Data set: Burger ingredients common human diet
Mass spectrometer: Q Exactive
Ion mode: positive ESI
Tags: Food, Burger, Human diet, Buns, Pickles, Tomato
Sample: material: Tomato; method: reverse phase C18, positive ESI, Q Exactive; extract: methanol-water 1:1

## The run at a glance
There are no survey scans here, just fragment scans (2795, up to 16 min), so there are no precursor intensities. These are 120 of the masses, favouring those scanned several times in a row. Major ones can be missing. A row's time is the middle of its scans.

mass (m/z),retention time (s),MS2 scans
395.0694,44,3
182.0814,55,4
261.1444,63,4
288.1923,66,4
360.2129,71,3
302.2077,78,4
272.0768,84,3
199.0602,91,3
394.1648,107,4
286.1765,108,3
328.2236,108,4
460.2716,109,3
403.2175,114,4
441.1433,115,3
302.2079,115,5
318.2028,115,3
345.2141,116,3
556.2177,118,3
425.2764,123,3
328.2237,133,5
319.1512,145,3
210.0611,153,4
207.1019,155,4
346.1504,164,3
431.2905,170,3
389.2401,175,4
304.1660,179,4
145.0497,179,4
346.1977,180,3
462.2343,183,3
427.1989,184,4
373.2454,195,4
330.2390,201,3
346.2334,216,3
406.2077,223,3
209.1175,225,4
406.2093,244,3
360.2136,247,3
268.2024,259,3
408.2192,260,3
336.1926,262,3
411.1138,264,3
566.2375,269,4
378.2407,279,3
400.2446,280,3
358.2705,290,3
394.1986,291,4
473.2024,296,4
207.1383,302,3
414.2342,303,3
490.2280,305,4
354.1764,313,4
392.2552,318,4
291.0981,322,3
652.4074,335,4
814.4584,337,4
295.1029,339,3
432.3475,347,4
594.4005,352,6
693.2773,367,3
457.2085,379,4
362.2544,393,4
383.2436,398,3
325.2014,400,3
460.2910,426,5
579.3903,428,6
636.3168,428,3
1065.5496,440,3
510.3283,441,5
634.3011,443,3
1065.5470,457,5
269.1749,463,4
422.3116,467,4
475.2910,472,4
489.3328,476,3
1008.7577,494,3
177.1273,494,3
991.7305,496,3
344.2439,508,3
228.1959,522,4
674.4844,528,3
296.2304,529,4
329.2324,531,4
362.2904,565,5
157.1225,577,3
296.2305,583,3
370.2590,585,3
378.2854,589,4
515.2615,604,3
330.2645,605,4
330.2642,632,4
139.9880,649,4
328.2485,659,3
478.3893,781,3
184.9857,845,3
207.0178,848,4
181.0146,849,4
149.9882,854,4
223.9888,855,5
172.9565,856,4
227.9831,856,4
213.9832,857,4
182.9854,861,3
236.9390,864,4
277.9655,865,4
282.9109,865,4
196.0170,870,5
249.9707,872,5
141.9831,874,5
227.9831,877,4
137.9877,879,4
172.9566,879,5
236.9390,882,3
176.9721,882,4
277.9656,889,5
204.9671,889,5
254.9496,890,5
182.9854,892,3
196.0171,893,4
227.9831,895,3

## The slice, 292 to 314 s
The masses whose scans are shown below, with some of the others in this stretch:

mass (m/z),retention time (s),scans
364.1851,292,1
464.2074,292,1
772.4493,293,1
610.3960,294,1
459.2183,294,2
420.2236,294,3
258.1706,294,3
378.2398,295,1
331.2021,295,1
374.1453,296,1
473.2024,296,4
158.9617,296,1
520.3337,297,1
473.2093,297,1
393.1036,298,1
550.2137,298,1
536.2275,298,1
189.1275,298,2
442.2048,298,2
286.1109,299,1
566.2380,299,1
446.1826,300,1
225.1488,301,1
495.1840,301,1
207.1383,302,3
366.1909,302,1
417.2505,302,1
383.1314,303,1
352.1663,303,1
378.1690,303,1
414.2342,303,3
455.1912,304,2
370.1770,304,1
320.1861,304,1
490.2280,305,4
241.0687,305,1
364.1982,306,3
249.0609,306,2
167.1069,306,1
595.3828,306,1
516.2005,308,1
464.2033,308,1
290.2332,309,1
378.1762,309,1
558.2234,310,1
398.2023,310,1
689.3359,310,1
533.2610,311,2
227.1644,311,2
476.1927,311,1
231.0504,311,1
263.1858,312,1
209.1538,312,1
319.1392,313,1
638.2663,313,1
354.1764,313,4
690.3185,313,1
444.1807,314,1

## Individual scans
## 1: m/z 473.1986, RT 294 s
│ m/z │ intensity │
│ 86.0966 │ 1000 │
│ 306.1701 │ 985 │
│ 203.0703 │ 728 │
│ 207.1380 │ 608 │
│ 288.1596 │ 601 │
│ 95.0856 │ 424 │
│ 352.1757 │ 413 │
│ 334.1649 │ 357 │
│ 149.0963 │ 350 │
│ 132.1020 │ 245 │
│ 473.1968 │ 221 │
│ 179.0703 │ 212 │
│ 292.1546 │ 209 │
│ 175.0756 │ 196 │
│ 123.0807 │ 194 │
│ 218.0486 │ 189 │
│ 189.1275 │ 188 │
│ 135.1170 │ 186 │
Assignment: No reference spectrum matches. No formula scored well. Small ions: 149.0963 C10H13O+, 135.1170 C10H15+, 132.1020 C6H14NO2+, 123.0807 C8H11O+, 95.0856 C7H11+, 86.0966 C5H12N+.

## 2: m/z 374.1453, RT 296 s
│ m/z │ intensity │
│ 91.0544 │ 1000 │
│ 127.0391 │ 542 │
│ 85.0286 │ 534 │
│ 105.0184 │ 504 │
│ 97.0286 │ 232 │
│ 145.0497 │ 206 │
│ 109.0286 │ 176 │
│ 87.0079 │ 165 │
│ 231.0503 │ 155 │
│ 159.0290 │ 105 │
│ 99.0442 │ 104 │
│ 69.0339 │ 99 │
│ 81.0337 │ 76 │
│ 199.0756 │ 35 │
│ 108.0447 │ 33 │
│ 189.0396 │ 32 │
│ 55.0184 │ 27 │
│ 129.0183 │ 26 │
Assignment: [M+NH4]+ of C16H20O9; a weak lead is O=C(O)CC(=O)OCC1OC(OCc2ccccc2)C(O)C(O)C1O or something close to it. Confidence 0.56. Class: Organooxygen compounds.
Fragment ions: 69.0339: C4H5O+; 81.0337: C5H5O+; 85.0286: C4H5O2+; 87.0079: C3H3O3+; 91.0544: C7H7+; 97.0286: C5H5O2+; 99.0442: C5H7O2+; 105.0184: C3H5O4+; 109.0286: C6H5O2+; 127.0391: C6H7O3+; 145.0497: C6H9O4+; 159.0290: C6H7O5+; 231.0503: C9H11O7+

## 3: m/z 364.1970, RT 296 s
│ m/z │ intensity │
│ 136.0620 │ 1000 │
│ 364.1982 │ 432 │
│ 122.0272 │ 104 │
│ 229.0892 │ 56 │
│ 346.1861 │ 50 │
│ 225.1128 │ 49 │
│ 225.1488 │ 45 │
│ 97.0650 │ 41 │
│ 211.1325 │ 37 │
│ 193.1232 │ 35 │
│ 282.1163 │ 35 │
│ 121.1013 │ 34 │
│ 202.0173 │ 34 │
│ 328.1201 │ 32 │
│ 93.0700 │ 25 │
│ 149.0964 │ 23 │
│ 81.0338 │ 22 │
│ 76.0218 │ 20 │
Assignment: C17H26N5O4+; most likely C17H25N5O4 as [M+H]+. No structure assigned. Confidence 0.84.
Fragment ions: 97.0650: C6H9O+; 136.0620: C5H6N5+; 225.1128: C12H17O4+; 225.1488: C13H21O3+; 364.1982: C17H26N5O4+ (precursor)

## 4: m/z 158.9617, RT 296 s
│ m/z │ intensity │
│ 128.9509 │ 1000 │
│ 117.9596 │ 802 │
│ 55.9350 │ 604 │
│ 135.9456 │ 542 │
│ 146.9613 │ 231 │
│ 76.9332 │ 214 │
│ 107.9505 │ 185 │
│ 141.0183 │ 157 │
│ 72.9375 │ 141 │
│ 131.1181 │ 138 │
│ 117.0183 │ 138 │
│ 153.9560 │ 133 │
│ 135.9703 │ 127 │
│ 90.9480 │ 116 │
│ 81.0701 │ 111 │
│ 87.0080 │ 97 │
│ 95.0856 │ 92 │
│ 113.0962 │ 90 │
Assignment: Reads as salt cluster ion. Confidence 0.80.

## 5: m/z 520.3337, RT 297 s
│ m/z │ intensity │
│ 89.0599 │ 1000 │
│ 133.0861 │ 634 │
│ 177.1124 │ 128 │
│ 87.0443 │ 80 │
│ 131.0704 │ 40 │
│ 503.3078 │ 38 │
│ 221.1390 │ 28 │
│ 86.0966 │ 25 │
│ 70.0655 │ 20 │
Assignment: Level 2: undecaethylene glycol | C22H46O12 | [M+NH4]+ | OCCOCCOCCOCCOCCOCCOCCOCCOCCOCCOCCO Isomers are not excluded. Compound class: Organic oxygen compounds / Organooxygen compounds.
Fragment ions: 87.0443: C4H7O2+; 89.0599: C4H9O2+; 131.0704: C6H11O3+; 133.0861: C6H13O3+; 177.1124: C8H17O4+; 221.1390: C10H21O5+; 503.3078: C22H47O12+ (NH3 lost)

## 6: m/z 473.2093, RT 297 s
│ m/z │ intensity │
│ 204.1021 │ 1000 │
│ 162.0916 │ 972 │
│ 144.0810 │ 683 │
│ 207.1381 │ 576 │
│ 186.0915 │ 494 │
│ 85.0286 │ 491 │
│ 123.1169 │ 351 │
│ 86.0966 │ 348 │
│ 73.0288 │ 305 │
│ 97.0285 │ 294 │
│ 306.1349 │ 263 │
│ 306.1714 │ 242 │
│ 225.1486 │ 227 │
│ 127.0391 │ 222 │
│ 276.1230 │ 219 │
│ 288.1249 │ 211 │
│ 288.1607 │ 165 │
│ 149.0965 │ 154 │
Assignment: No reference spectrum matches. No formula scored well. Small ions: 149.0965 C10H13O+, 144.0810 C10H10N+, 127.0391 C6H7O3+, 123.1169 C9H15+, 97.0285 C5H5O2+, 86.0966 C5H12N+, 85.0286 C4H5O2+, 73.0288 C3H5O2+.

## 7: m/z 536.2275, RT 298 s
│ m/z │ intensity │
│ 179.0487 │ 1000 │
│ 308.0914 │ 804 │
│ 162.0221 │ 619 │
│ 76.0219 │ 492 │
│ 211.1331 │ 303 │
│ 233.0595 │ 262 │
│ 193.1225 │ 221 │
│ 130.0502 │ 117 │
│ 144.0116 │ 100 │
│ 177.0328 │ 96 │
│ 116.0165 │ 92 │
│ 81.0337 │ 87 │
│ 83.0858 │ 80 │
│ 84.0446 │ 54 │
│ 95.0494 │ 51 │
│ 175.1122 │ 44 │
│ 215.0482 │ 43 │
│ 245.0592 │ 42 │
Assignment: C22H38N3O10S+; most likely C22H37N3O10S as [M+H]+. No structure assigned. Confidence 0.98. Class: Carboxylic acids and derivatives.
Fragment ions: 76.0219: C2H6NS+; 81.0337: C5H5O+; 83.0858: C6H11+; 84.0446: C4H6NO+; 95.0494: C6H7O+; 116.0165: C4H6NOS+; 130.0502: C5H8NO3+; 144.0116: C5H6NO2S+; 162.0221: C5H8NO3S+; 175.1122: C12H15O+; 193.1225: C12H17O2+; 211.1331: C12H19O3+; 215.0482: C8H11N2O3S+; 308.0914: C10H18N3O6S+

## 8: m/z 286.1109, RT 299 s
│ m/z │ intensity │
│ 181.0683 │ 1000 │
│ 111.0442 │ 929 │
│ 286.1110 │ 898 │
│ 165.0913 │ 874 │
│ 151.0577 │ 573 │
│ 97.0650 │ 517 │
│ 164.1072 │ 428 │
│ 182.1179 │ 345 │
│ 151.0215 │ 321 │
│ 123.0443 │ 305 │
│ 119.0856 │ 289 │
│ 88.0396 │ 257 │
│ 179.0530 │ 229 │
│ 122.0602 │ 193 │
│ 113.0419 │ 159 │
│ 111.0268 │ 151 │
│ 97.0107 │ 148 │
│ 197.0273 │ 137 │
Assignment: C13H20NO4S+; most likely C13H19NO4S as [M+H]+. No structure assigned. Confidence 0.71. Class: Carboxylic acids and derivatives.
Fragment ions: 88.0396: C3H6NO2+; 97.0107: C5H5S+; 97.0650: C6H9O+; 111.0268: C6H7S+; 111.0442: C6H7O2+; 113.0419: C6H9S+; 119.0856: C9H11+; 122.0602: C7H8NO+; 123.0443: C7H7O2+; 151.0215: C8H7OS+; 151.0577: C9H11S+; 164.1072: C10H14NO+; 165.0913: C10H13O2+; 179.0530: C10H11OS+; 181.0683: C10H13OS+; 182.1179: C10H16NO2+; 197.0273: C9H9O3S+ (C4H11NO lost); 286.1110: C13H20NO4S+ (precursor)

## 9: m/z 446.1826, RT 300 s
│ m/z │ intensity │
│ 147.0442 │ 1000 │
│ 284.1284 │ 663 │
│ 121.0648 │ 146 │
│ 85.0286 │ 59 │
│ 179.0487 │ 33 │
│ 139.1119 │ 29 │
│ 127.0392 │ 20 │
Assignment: [M+H]+ of C23H27NO8; a weak lead is O=C(C=Cc1ccc(OC2OC(CO)C(O)C(O)C2O)cc1)NCCc1ccc(O)cc1 or something close to it. Confidence 0.52. Class: Organooxygen compounds.
Fragment ions: 85.0286: C4H5O2+; 121.0648: C8H9O+; 147.0442: C9H7O2+; 284.1284: C17H18NO3+

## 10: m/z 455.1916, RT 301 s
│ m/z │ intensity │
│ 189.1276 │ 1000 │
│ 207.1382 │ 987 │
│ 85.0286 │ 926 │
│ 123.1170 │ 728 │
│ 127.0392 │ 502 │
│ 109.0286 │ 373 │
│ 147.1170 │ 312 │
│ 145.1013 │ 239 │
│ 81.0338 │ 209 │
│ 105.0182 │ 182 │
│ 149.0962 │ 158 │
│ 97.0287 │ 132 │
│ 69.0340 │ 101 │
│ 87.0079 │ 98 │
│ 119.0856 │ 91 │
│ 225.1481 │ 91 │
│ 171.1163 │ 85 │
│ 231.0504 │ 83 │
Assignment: Composition C22H31O10+; not identified further. Confidence 0.99.
Fragment ions: 69.0340: C4H5O+; 81.0338: C5H5O+; 85.0286: C4H5O2+; 87.0079: C3H3O3+; 97.0287: C5H5O2+; 105.0182: C3H5O4+; 109.0286: C6H5O2+; 119.0856: C9H11+; 123.1170: C9H15+; 127.0392: C6H7O3+; 145.1013: C11H13+; 147.1170: C11H15+; 149.0962: C10H13O+; 171.1163: C13H15+; 189.1276: C13H17O+; 207.1382: C13H19O2+; 225.1481: C13H21O3+; 231.0504: C9H11O7+

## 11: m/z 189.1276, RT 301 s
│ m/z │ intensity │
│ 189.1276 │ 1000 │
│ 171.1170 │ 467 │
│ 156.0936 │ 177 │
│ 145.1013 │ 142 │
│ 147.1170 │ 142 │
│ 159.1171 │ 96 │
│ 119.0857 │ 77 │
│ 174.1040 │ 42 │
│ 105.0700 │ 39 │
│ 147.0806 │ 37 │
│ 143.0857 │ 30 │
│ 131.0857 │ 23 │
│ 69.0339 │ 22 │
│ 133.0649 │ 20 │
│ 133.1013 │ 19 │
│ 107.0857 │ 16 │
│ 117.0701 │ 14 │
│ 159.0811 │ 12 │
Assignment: Composition C13H17O+; not identified further. Possibly formed in the source. Confidence 1.00.
Fragment ions: 69.0339: C4H5O+; 105.0700: C8H9+ (C5H8O lost); 119.0857: C9H11+ (C4H6O lost); 131.0857: C10H11+ (C3H6O lost); 133.0649: C9H9O+ (C4H8 lost); 133.1013: C10H13+ (C3H4O lost); 143.0857: C11H11+ (C2H6O lost); 145.1013: C11H13+ (C2H4O lost); 147.0806: C10H11O+ (C3H6 lost); 147.1170: C11H15+ (C2H2O lost); 156.0936: C12H12+•; 159.1171: C12H15+ (CH2O lost); 171.1170: C13H15+ (H2O lost); 189.1276: C13H17O+ (precursor)

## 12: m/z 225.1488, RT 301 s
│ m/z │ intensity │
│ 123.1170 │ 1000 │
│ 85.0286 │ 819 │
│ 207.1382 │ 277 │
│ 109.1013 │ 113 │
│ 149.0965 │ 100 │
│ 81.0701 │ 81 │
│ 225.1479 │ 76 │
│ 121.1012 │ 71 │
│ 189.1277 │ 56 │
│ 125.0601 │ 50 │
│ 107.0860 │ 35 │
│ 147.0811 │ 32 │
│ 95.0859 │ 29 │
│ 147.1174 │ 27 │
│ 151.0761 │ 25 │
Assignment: Composition C13H21O3+; not identified further. Confidence 1.00.
Fragment ions: 81.0701: C6H9+; 85.0286: C4H5O2+; 109.1013: C8H13+; 121.1012: C9H13+; 123.1170: C9H15+; 125.0601: C7H9O2+; 149.0965: C10H13O+ (C3H8O2 lost); 189.1277: C13H17O+ (2 H2O lost); 207.1382: C13H19O2+ (H2O lost); 225.1479: C13H21O3+ (precursor)

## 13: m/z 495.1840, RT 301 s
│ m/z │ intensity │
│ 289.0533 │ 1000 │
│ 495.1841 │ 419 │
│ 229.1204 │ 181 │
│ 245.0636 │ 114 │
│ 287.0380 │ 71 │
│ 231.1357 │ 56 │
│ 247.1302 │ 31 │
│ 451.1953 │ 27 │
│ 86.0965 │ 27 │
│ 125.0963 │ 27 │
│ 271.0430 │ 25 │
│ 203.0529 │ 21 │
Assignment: C22H32NaO11+; most likely C22H32O11 as [M+Na]+. No structure assigned. Confidence 0.98. Class: Prenol lipids.
Fragment ions: 229.1204: C13H18NaO2+; 231.1357: C13H20NaO2+; 245.0636: C8H14NaO7+; 287.0380: C9H12NaO9+; 289.0533: C9H14NaO9+; 495.1841: C22H32NaO11+ (precursor)

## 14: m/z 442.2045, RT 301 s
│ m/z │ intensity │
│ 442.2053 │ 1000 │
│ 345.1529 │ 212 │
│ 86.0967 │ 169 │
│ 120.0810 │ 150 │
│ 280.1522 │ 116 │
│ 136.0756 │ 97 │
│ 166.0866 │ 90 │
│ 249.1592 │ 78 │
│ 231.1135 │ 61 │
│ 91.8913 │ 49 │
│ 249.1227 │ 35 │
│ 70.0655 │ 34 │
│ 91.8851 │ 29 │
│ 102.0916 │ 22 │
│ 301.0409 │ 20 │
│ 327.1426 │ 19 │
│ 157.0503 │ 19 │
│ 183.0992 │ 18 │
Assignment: C19H33NNaO9+; most likely C19H33NO9 as [M+Na]+. No structure assigned. A better scan would help confirm this. Confidence 0.81.
Fragment ions: 70.0655: C4H8N+; 86.0967: C5H12N+; 102.0916: C5H12NO+; 120.0810: C8H10N+; 136.0756: C8H10NO+; 157.0503: C7H9O4+; 166.0866: C9H12NO2+; 183.0992: C8H16NaO3+; 280.1522: C13H23NNaO4+; 327.1426: C14H24NaO7+; 345.1529: C14H26NaO8+ (C5H7NO lost); 442.2053: C19H33NNaO9+ (precursor)

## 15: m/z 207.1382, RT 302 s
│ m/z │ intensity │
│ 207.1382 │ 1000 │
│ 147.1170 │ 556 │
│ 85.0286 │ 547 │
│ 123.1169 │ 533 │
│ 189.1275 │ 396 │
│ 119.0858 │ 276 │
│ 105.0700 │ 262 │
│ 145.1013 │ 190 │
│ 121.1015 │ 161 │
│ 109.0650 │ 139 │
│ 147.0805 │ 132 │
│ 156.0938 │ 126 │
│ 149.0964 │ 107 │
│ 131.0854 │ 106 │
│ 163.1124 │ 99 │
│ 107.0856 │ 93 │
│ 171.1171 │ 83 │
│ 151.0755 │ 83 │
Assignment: Composition C13H19O2+; not identified further. Possibly formed in the source. Confidence 1.00.
Fragment ions: 85.0286: C4H5O2+; 105.0700: C8H9+; 107.0856: C8H11+; 109.0650: C7H9O+ (C6H10O lost); 119.0858: C9H11+ (C4H8O2 lost); 121.1015: C9H13+ (C4H6O2 lost); 123.1169: C9H15+ (C4H4O2 lost); 131.0854: C10H11+ (C3H8O2 lost); 145.1013: C11H13+ (C2H6O2 lost); 147.0805: C10H11O+ (C3H8O lost); 147.1170: C11H15+ (C2H4O2 lost); 149.0964: C10H13O+ (C3H6O lost); 151.0755: C9H11O2+ (C4H8 lost); 156.0938: C12H12+•; 163.1124: C11H15O+ (C2H4O lost); 171.1171: C13H15+ (2 H2O lost); 189.1275: C13H17O+ (H2O lost); 207.1382: C13H19O2+ (precursor)

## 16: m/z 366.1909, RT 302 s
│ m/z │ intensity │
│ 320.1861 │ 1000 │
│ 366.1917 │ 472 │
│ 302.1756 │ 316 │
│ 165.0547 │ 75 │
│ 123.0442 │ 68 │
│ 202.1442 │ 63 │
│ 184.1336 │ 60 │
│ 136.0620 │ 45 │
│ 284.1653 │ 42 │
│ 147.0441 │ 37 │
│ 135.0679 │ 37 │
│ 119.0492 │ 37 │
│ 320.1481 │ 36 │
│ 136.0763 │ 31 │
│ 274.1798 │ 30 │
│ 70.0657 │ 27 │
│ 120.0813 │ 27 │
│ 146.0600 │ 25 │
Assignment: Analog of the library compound (O=C(O)CCCCCNC(Cc1ccc(O)cc1)C(=O)O); mass difference +70.0419, +C4H6O. 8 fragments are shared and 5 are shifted. Likely C19H27NO6, observed as [M+H]+. The link is tentative.
Fragment ions: 119.0492: C8H7O+; 123.0442: C7H7O2+; 136.0763: C8H10NO+; 147.0441: C9H7O2+; 165.0547: C9H9O3+; 184.1336: C10H18NO2+; 202.1442: C10H20NO3+; 274.1798: C17H24NO2+ (C2H4O4 lost); 302.1756: C18H24NO3+ (CH2O2 + H2O lost); 320.1861: C18H26NO4+ (CH2O2 lost); 366.1917: C19H28NO6+ (precursor)

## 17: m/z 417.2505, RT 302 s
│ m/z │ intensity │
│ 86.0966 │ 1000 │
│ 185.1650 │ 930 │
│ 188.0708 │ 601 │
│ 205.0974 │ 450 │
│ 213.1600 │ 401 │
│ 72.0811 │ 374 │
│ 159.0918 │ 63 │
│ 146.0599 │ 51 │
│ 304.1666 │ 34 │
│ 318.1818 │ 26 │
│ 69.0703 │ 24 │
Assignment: [M+H]+ of C22H32N4O4; a weak lead is CCC(C)C(N)C(=O)NC(C(=O)NC(Cc1c[nH]c2ccccc12)C(=O)O)C(C)C or something close to it. Confidence 0.52. Class: Polypeptides.
Fragment ions: 72.0811: C4H10N+; 86.0966: C5H12N+; 146.0599: C9H8NO+; 159.0918: C10H11N2+; 185.1650: C10H21N2O+; 188.0708: C11H10NO2+; 205.0974: C11H13N2O2+; 213.1600: C11H21N2O2+
Possible structures for C22H32N4O4 [M+H]+ (probability): 0.15 CCC(C)C(N)C(=O)NC(C(=O)NC(Cc1c[nH]c2ccccc12)C(=O)O)C(C)C; 0.08 CCC(C)C(NC(=O)C(N)C(C)C)C(=O)NC(Cc1c[nH]c2ccccc12)C(=O)O; 0.08 CC(C)CC(N)C(=O)NC(C(=O)NC(Cc1c[nH]c2ccccc12)C(=O)O)C(C)C; 0.69 not listed

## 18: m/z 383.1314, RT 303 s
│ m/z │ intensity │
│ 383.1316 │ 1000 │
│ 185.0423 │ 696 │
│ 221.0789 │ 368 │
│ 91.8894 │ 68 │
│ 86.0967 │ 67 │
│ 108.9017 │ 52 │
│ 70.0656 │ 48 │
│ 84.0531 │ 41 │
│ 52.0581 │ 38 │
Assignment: C16H24NaO9+; most likely C16H24O9 as [M+Na]+. No structure assigned. Confidence 0.97.
Fragment ions: 185.0423: C6H10NaO5+; 221.0789: C10H14NaO4+; 383.1316: C16H24NaO9+ (precursor)

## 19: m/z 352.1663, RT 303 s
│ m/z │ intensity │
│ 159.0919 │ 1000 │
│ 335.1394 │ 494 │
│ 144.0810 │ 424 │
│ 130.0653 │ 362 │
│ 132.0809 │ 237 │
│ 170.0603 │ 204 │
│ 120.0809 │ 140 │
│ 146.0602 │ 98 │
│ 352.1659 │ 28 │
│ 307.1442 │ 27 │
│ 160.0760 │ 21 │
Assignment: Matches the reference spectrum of Trp-Phe. Formula C20H21N3O3, ion [M+H]+, structure NC(Cc1c[nH]c2ccccc12)C(=O)NC(Cc1ccccc1)C(=O)O. Class: Organic acids and derivatives / Carboxylic acids and derivatives.
Fragment ions: 120.0809: C8H10N+ phenylalanine immonium; 130.0653: C9H8N+ indolylmethyl (quinolinium); 132.0809: C9H10N+; 144.0810: C10H10N+; 146.0602: C9H8NO+; 159.0919: C10H11N2+ tryptophan immonium; 160.0760: C10H10NO+; 170.0603: C11H8NO+; 307.1442: C19H19N2O2+ (CH3NO lost); 335.1394: C20H19N2O3+ (NH3 lost); 352.1659: C20H22N3O3+ (precursor)

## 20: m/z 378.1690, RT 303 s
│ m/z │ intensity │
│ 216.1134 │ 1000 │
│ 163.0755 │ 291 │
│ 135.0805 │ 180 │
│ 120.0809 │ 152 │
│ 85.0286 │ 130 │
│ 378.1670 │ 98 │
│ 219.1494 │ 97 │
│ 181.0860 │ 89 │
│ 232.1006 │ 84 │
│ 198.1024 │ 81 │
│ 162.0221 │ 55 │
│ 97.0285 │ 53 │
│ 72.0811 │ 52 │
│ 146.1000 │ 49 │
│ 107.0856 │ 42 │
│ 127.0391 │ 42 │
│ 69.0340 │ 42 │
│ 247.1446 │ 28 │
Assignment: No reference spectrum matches. Candidate ion formulas, none certain: C15H28N3O6S+ 0.13. Small ions: 135.0805 C9H11O+, 120.0809 C8H10N+, 97.0285 C5H5O2+, 85.0286 C4H5O2+, 72.0811 C4H10N+.

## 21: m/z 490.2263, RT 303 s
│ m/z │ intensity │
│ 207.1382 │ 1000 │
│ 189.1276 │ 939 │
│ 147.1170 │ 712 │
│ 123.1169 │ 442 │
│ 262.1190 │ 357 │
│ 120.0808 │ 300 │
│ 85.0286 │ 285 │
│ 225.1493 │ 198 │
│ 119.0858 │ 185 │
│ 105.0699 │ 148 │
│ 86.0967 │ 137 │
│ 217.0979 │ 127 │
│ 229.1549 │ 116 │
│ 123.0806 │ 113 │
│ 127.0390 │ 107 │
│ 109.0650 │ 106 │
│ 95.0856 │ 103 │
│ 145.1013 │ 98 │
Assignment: Elutes with scan 13, and together they fit one molecule, C22H32O11, as [M+Na]+ there and [M+NH4]+ here. That would make the ion C22H36NO11+.
Fragment ions: 85.0286: C4H5O2+; 95.0856: C7H11+; 105.0699: C8H9+; 109.0650: C7H9O+; 119.0858: C9H11+; 123.0806: C8H11O+; 123.1169: C9H15+; 127.0390: C6H7O3+; 145.1013: C11H13+; 147.1170: C11H15+; 189.1276: C13H17O+; 207.1382: C13H19O2+; 225.1493: C13H21O3+

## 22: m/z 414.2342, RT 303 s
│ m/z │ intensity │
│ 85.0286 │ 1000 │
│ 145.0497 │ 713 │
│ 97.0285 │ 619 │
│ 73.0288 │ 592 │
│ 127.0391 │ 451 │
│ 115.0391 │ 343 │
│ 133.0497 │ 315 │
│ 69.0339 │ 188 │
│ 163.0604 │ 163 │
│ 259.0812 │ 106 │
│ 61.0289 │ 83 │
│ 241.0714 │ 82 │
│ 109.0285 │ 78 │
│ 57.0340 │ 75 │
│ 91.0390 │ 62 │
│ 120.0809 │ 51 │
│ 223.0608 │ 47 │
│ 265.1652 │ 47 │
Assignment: [M+NH4]+ of C17H32O10; a weak lead is hexyl 6-O-pentopyranosylhexopyranoside, CCCCCCOC1OC(COC2OCC(O)C(O)C2O)C(O)C(O)C1O or something close to it. Confidence 0.53. Class: Fatty Acyls.
Fragment ions: 57.0340: C3H5O+; 61.0289: C2H5O2+; 69.0339: C4H5O+; 73.0288: C3H5O2+; 85.0286: C4H5O2+; 91.0390: C3H7O3+; 97.0285: C5H5O2+; 109.0285: C6H5O2+; 115.0391: C5H7O3+; 127.0391: C6H7O3+; 133.0497: C5H9O4+; 145.0497: C6H9O4+; 163.0604: C6H11O5+; 223.0608: C11H11O5+; 265.1652: C12H25O6+
Possible structures for C17H32O10 [M+NH4]+ (probability): 0.42 hexyl 6-O-pentopyranosylhexopyranoside, CCCCCCOC1OC(COC2OCC(O)C(O)C2O)C(O)C(O)C1O; 0.09 1-Hexanol arabinosylglucoside, CCCCCCOC1OC(COC2OC(CO)C(O)C2O)C(O)C(O)C1O; 0.49 not listed

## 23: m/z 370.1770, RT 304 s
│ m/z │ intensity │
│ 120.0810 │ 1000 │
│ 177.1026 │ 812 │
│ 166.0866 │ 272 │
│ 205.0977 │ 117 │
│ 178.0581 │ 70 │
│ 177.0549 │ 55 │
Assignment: [M+H]+ of C20H23N3O4; a weak lead is Gly-Phe-Phe, NCC(=O)NC(Cc1ccccc1)C(=O)NC(Cc1ccccc1)C(=O)O or something close to it. Confidence 0.63. Class: Carboxylic acids and derivatives.
Fragment ions: 120.0810: C8H10N+; 166.0866: C9H12NO2+; 177.0549: C10H9O3+; 177.1026: C10H13N2O+; 205.0977: C11H13N2O2+

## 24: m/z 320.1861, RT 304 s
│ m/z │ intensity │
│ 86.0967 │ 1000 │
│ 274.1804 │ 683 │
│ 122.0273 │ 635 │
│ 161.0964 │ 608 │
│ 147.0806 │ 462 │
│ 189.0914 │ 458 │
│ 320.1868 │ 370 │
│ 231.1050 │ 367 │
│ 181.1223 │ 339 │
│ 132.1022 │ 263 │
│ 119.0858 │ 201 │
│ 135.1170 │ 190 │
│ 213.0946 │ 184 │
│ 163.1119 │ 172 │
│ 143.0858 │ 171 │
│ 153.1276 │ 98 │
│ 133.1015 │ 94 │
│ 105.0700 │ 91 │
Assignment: Composition C18H26NO4+; not identified further. Confidence 1.00. Class: Carboxylic acids and derivatives.
Fragment ions: 86.0967: C5H12N+; 105.0700: C8H9+; 119.0858: C9H11+; 132.1022: C6H14NO2+; 133.1015: C10H13+; 135.1170: C10H15+; 143.0858: C11H11+; 147.0806: C10H11O+; 153.1276: C10H17O+; 161.0964: C11H13O+; 163.1119: C11H15O+; 181.1223: C11H17O2+; 189.0914: C12H13O2+; 274.1804: C17H24NO2+ (CH2O2 lost); 320.1868: C18H26NO4+ (precursor)

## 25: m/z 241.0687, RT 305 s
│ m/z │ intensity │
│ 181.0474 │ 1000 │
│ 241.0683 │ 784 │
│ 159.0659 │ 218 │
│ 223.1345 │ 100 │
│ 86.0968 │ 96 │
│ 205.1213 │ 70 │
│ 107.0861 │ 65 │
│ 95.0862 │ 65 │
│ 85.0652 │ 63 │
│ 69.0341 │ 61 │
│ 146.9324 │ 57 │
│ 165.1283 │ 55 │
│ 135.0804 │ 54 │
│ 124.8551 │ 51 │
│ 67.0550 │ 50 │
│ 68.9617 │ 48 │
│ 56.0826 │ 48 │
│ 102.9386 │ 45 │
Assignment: Likely triacetin, CC(=O)OCC(COC(C)=O)OC(C)=O (C9H14O6, [M+Na]+). Confidence 0.86. Class: Glycerolipids.
Fragment ions: 67.0550: C5H7+; 69.0341: C4H5O+; 85.0652: C5H9O+; 95.0862: C7H11+; 159.0659: C7H11O4+ (C2H3NaO2 lost); 181.0474: C7H10NaO4+ (C2H4O2 lost); 241.0683: C9H14NaO6+ (precursor)
Possible structures for C9H14O6 [M+Na]+ (probability): 0.86 triacetin, CC(=O)OCC(COC(C)=O)OC(C)=O; 0.14 not listed

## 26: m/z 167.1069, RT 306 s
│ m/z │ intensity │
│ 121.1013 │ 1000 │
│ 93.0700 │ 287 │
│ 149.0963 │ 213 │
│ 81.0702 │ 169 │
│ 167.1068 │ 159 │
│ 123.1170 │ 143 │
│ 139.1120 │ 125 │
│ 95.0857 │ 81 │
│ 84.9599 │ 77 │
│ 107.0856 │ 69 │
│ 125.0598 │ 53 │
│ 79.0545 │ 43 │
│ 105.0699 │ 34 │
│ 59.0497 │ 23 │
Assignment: Composition C10H15O2+; not identified further. Confidence 1.00.
Fragment ions: 79.0545: C6H7+ (C4H8O2 lost); 81.0702: C6H9+ (C4H6O2 lost); 93.0700: C7H9+ (C3H6O2 lost); 95.0857: C7H11+ (C3H4O2 lost); 107.0856: C8H11+ (C2H4O2 lost); 121.1013: C9H13+ (CH2O2 lost); 123.1170: C9H15+ (CO2 lost); 125.0598: C7H9O2+ (C3H6 lost); 139.1120: C9H15O+ (CO lost); 149.0963: C10H13O+ (H2O lost); 167.1068: C10H15O2+ (precursor)

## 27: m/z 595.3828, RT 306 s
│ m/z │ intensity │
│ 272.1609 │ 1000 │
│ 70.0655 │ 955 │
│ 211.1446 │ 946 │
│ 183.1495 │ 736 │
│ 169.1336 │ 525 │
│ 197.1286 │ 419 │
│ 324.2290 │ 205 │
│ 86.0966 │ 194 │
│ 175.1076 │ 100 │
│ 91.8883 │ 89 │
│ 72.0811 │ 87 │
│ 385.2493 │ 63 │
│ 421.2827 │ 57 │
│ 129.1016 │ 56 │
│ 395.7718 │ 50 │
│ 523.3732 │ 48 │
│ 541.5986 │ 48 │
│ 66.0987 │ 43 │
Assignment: C29H51N6O7+; most likely C29H50N6O7 as [M+H]+. No structure assigned. Confidence 0.99. Class: Polypeptides.
Fragment ions: 70.0655: C4H8N+; 72.0811: C4H10N+; 86.0966: C5H12N+; 129.1016: C6H13N2O+; 169.1336: C9H17N2O+; 175.1076: C7H15N2O3+; 183.1495: C10H19N2O+; 197.1286: C10H17N2O2+; 211.1446: C11H19N2O2+; 272.1609: C12H22N3O4+; 324.2290: C17H30N3O3+; 385.2493: C23H33N2O3+

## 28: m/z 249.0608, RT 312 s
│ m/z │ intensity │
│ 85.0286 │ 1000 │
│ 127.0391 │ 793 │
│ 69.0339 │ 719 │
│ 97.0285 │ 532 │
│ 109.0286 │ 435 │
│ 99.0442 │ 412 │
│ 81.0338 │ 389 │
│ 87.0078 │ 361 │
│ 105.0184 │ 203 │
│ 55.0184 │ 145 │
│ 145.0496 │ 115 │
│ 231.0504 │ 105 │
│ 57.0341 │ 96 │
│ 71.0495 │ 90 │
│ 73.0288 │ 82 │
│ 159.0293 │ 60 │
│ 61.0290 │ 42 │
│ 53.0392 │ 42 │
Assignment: Composition C9H13O8+; not identified further. Confidence 1.00.
Fragment ions: 53.0392: C4H5+; 55.0184: C3H3O+; 57.0341: C3H5O+; 61.0290: C2H5O2+; 69.0339: C4H5O+; 71.0495: C4H7O+; 73.0288: C3H5O2+; 81.0338: C5H5O+; 85.0286: C4H5O2+; 87.0078: C3H3O3+; 97.0285: C5H5O2+; 99.0442: C5H7O2+; 105.0184: C3H5O4+; 109.0286: C6H5O2+; 127.0391: C6H7O3+; 145.0496: C6H9O4+; 159.0293: C6H7O5+ (C3H6O3 lost); 231.0504: C9H11O7+ (H2O lost)

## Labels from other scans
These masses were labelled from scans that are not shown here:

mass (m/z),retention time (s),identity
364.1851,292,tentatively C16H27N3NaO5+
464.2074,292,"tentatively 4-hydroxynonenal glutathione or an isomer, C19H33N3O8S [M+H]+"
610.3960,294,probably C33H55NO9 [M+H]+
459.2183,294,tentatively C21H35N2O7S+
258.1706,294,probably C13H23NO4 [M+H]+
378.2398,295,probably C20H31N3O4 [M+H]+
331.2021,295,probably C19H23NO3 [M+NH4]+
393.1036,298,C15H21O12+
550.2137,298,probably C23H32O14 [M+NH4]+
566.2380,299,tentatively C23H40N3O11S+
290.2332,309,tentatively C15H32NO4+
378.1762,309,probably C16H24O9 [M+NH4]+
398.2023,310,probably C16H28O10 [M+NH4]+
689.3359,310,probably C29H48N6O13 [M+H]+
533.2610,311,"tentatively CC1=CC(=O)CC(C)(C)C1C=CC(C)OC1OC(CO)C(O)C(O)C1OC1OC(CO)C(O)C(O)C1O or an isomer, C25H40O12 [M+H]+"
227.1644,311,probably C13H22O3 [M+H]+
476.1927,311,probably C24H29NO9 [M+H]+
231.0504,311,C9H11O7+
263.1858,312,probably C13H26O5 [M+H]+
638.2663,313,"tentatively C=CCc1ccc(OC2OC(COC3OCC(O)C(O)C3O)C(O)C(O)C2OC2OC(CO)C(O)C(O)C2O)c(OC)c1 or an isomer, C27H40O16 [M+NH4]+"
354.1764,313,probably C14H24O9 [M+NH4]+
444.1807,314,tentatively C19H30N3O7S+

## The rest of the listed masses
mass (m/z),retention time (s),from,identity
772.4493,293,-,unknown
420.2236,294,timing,probably [M+H]+ of the molecule that gives 442.2048 (C19H33NO9)
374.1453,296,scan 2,"tentatively O=C(O)CC(=O)OCC1OC(OCc2ccccc2)C(O)C(O)C1O or an isomer, C16H20O9 [M+NH4]+"
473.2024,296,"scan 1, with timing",probably [M+H]+ of the molecule that gives 495.1840 (C22H32O11)
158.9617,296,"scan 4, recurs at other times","probably a salt cluster ion (perhaps background, or a peak's tail)"
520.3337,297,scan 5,"putatively undecaethylene glycol, C22H46O12 [M+NH4]+, usually a lab contaminant"
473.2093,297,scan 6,unknown
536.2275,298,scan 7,probably C22H37N3O10S [M+H]+
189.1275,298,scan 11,C13H17O+
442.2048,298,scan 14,probably C19H33NO9 [M+Na]+
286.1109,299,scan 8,probably C13H19NO4S [M+H]+
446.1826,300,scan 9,"tentatively O=C(C=Cc1ccc(OC2OC(CO)C(O)C(O)C2O)cc1)NCCc1ccc(O)cc1 or an isomer, C23H27NO8 [M+H]+"
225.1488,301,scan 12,C13H21O3+
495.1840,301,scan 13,probably C22H32O11 [M+Na]+
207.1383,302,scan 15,C13H19O2+
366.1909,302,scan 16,probably C19H27NO6 [M+H]+
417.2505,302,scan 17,"tentatively CCC(C)C(N)C(=O)NC(C(=O)NC(Cc1c[nH]c2ccccc12)C(=O)O)C(C)C or an isomer, C22H32N4O4 [M+H]+"
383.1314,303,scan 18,probably C16H24O9 [M+Na]+
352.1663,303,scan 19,"putatively Trp-Phe, C20H21N3O3 [M+H]+"
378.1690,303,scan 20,unknown
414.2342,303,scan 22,"tentatively hexyl 6-O-pentopyranosylhexopyranoside or an isomer, C17H32O10 [M+NH4]+"
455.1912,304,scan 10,C22H31O10+
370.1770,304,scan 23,"tentatively Gly-Phe-Phe or an isomer, C20H23N3O4 [M+H]+"
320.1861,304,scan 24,C18H26NO4+
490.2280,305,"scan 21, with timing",probably [M+NH4]+ of the molecule that gives 495.1840 (C22H32O11)
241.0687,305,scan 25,"likely triacetin, C9H14O6 [M+Na]+"
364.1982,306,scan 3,probably C17H25N5O4 [M+H]+
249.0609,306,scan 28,C9H13O8+
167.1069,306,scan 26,C10H15O2+
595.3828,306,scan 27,probably C29H50N6O7 [M+H]+
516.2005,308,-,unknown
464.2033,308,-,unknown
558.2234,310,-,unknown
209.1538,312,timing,probably [M+H-H2O]+ of the molecule that gives 227.1644 (C13H22O3)
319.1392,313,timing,probably [M+H-H2O]+ of the molecule that gives 354.1764 (C14H24O9)
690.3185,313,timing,probably [2M+NH4]+ of the molecule that gives 354.1764 (C14H24O9)

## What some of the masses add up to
- At 298 s, 2 masses probably come from one molecule, C19H33NO9: 442.2048 [M+Na]+ and 420.2236 [M+H]+.
- At 301 s, 3 masses probably come from one molecule, C22H32O11: 495.1840 [M+Na]+, 473.2024 [M+H]+ and 490.2280 [M+NH4]+.
- At 311 s, 2 masses probably come from one molecule, C13H22O3: 227.1644 [M+H]+ and 209.1538 [M+H-H2O]+.
- At 313 s, 3 masses probably come from one molecule, C14H24O9: 354.1764 [M+NH4]+, 319.1392 [M+H-H2O]+ and 690.3185 [2M+NH4]+.